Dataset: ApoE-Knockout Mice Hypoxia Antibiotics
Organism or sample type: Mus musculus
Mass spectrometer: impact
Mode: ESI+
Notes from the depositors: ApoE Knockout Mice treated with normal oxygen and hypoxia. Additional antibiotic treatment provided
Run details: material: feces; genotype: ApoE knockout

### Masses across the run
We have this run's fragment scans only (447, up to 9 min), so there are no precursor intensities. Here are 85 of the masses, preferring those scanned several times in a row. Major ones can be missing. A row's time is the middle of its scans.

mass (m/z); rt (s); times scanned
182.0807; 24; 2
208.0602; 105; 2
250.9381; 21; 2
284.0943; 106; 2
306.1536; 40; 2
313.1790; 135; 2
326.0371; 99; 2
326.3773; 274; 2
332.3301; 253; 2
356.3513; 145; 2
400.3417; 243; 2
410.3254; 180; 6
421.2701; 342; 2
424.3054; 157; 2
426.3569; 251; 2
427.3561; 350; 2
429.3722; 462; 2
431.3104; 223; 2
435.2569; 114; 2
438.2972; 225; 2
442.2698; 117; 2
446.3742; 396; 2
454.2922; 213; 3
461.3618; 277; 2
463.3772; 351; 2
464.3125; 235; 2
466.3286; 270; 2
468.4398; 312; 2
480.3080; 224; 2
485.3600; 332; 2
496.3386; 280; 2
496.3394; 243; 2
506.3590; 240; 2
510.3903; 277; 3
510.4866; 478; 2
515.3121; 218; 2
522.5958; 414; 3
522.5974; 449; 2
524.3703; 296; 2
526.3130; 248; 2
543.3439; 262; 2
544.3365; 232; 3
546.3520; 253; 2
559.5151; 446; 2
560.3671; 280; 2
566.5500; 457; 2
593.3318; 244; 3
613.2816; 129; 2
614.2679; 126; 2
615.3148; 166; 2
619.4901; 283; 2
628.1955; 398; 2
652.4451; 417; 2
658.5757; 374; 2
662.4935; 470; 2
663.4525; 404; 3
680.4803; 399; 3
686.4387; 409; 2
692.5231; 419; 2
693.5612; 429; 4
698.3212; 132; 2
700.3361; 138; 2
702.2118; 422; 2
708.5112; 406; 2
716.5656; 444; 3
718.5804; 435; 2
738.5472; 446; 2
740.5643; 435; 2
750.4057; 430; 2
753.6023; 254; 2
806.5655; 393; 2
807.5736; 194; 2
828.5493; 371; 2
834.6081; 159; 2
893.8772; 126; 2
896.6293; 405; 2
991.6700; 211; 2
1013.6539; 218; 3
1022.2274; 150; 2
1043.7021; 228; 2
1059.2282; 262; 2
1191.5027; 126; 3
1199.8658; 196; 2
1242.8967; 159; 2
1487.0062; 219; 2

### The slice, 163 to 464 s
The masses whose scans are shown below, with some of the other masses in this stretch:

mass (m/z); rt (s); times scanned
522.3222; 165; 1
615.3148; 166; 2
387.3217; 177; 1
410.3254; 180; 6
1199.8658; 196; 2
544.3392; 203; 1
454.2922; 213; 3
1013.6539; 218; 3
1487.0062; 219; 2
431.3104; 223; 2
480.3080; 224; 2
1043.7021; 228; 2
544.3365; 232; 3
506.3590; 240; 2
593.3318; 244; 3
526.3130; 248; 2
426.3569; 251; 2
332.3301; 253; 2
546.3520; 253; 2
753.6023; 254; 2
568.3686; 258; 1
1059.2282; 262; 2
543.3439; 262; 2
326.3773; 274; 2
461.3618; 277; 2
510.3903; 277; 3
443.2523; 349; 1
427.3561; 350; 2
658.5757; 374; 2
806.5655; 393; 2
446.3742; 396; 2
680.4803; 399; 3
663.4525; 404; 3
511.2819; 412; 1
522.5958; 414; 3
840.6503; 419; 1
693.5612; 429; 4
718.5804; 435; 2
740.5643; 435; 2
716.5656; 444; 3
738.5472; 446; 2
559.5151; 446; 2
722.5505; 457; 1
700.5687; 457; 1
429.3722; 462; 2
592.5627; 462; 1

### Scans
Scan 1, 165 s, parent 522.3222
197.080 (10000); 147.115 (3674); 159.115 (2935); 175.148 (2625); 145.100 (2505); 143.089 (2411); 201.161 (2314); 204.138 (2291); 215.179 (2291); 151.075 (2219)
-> Small ions: 151.075 C9H11O2+, 145.100 C11H13+.

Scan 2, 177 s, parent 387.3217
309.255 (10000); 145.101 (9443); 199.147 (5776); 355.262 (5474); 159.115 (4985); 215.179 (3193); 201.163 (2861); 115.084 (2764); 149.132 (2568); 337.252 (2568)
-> Small ions: 149.132 C11H17+.

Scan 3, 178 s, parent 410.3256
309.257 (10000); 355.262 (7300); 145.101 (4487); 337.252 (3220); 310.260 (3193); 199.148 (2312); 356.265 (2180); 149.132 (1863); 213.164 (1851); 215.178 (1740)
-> Tentatively Deoxycholic acid, CC(CCC(=O)O)C1CCC2C3CCC4CC(O)CCC4(C)C3CC(O)C12C or a related isomer (C24H40O4, [M+NH4]+).

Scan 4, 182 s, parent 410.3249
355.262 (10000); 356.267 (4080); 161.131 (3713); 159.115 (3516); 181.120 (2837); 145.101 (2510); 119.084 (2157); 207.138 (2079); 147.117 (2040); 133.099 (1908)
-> Best ion formula, uncertain: C24H44NO4+. Some main peaks are unassigned, so the spectrum may be mixed.

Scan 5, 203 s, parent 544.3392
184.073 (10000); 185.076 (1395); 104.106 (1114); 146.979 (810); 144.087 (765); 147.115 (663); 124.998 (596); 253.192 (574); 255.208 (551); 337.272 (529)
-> Ion C28H51NO7P+, likely [M+H]+ of C28H50NO7P; structure open. Likely class: Glycerophospholipids.
Annotated peaks:
337.272 C21H37O3+
253.192 C12H30O3P+
184.073 C5H15NO4P+
104.106 C5H14NO+

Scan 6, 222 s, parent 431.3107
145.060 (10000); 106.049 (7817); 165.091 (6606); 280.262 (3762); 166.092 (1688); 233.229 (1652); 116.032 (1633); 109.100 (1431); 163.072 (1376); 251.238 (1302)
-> Best ion formula, uncertain: C22H43N2O6+.
Annotated peaks:
280.262 C18H34NO+
165.091 C10H13O2+
145.060 C5H9N2O3+
109.100 C8H13+
106.049 C3H8NO3+

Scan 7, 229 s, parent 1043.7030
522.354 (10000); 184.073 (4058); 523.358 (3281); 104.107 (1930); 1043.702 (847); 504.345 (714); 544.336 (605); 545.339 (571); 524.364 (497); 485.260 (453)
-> Ion formula C52H105N2O14P2+; adduct and structure open. Some main peaks are unassigned, so the spectrum may be mixed.

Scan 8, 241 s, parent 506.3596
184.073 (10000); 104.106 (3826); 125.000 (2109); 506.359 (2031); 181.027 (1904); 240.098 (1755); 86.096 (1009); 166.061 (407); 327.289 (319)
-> Tentatively the lipid LPC O-18:2 (C26H52NO6P, [M+H]+).
Annotated peaks:
506.359 C26H53NO6P+ (precursor)
240.098 C8H19NO5P+
184.073 C5H15NO4P+
125.000 C2H6O4P+
104.106 C5H14NO+
86.096 C5H12N+

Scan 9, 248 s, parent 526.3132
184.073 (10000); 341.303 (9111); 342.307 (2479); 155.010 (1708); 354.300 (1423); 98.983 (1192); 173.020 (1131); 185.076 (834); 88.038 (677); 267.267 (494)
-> Tentatively the lipid LPS 18:0 (C24H48NO9P, [M+H]+).
Annotated peaks:
354.300 C21H40NO3+
341.303 C21H41O3+
267.267 C18H35O+
184.073 C5H15NO4P+
173.020 C3H10O6P+
155.010 C3H8O5P+
88.038 C3H6NO2+

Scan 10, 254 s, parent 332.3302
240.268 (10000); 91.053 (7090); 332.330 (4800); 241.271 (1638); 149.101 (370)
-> Ion formula C23H42N+; adduct and structure open. Likely class: Benzene and substituted derivatives. This scan alone may not settle the call.
Annotated peaks:
332.330 C23H42N+ (precursor)
240.268 C16H34N+
91.053 C7H7+

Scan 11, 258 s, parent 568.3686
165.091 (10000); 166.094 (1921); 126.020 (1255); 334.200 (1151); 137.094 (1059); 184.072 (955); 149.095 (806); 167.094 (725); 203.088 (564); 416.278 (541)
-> Best ion formula, uncertain: C31H54NO6S+. This scan alone may not settle the call.
Annotated peaks:
416.278 C25H38NO4+
334.200 C19H28NO4+
203.088 C13H15S+
165.091 C10H13O2+
149.095 C10H13O+

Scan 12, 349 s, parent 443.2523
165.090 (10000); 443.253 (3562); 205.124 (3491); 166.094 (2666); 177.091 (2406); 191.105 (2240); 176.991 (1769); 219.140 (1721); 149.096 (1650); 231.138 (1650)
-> Small ions: 149.096 C10H13O+.

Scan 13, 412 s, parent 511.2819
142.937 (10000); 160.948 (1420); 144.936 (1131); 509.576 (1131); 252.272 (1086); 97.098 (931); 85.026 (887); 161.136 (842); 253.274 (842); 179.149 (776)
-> No confident match or formula.

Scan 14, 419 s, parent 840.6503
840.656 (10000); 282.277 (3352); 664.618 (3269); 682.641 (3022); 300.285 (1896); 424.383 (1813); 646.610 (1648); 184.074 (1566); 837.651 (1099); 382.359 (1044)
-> Neutral losses: C6H8O6 to 664.618.

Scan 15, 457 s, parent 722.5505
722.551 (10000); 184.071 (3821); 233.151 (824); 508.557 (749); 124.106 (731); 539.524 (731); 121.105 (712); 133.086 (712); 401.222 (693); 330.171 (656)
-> Small ions: 133.086 C6H13O3+. Often a marker: 133.086 (polyethylene glycol unit); isomers are possible.

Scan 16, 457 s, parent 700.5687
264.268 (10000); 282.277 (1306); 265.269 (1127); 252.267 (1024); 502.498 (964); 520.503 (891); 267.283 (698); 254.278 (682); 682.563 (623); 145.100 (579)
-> [M+H]+ of HexCer 18:1;O2/16:0, C40H77NO8 (rule-based lipid annotation).
Annotated peaks:
502.498 C34H64NO+
264.268 C18H34N+
252.267 C17H34N+
145.100 C11H13+

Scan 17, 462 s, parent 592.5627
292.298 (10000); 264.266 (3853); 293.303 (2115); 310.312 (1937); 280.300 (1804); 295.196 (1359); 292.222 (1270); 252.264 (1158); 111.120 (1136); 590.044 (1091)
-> Probably Cer 38:2;O2, C38H73NO3, as [M+H]+.

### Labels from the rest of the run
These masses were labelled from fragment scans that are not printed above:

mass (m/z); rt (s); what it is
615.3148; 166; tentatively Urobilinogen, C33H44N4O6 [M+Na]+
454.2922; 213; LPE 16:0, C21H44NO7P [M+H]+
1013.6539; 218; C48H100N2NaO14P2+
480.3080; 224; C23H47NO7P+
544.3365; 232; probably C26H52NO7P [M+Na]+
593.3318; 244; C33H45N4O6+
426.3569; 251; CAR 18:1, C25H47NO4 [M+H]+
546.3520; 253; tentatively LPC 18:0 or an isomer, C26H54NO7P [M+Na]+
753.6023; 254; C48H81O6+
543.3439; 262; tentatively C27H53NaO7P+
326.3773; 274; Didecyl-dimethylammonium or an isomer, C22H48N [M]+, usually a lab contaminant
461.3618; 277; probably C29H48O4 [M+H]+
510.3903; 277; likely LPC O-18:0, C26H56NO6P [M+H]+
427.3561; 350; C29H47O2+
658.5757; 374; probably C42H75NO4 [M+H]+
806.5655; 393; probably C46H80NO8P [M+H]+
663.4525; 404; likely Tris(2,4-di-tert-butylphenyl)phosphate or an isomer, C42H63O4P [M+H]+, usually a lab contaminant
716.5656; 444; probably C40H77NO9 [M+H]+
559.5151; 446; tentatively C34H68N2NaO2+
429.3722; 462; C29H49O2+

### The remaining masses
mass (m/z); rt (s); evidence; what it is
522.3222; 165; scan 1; unknown
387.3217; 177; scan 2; unknown
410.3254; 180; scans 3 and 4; tentatively Deoxycholic acid or an isomer, C24H40O4 [M+NH4]+
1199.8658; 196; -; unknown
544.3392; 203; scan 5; probably C28H50NO7P [M+H]+
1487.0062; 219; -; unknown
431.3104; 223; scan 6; tentatively C22H43N2O6+
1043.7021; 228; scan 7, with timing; probably [2M+H]+ of the molecule that gives 544.3365 (C26H52NO7P)
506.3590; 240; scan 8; tentatively LPC O-18:2, C26H52NO6P [M+H]+
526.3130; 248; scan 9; tentatively LPS 18:0, C24H48NO9P [M+H]+
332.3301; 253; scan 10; probably C23H42N+
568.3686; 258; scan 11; tentatively C31H54NO6S+
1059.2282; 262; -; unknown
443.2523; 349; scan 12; unknown
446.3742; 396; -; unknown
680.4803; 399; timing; probably [M+NH4]+ of the molecule that gives 663.4525 (likely Tris(2,4-di-tert-butylphenyl)phosphate or an isomer), usually a lab contaminant
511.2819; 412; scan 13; unknown
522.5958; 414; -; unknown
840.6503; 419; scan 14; unknown
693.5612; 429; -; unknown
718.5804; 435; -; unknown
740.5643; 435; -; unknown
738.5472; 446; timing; probably [M+Na]+ of the molecule that gives 716.5656 (C40H77NO9)
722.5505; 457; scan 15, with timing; probably [M+Na]+ of the molecule that gives 700.5687 (HexCer 18:1;O2/16:0)
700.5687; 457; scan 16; HexCer 18:1;O2/16:0, C40H77NO8 [M+H]+
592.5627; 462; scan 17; likely Cer 38:2;O2, C38H73NO3 [M+H]+

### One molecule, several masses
- At 232 s, 2 masses probably come from one molecule, C26H52NO7P: 544.3365 [M+Na]+ and 1043.7021 [2M+H]+.
- At 404 s, 2 masses probably come from one molecule, likely Tris(2,4-di-tert-butylphenyl)phosphate or an isomer (C42H63O4P), usually a lab contaminant: 663.4525 [M+H]+ and 680.4803 [M+NH4]+.
- At 444 s, 2 masses probably come from one molecule, C40H77NO9: 716.5656 [M+H]+ and 738.5472 [M+Na]+.
- At 457 s, 2 masses probably come from one molecule, HexCer 18:1;O2/16:0 (C40H77NO8): 700.5687 [M+H]+ and 722.5505 [M+Na]+.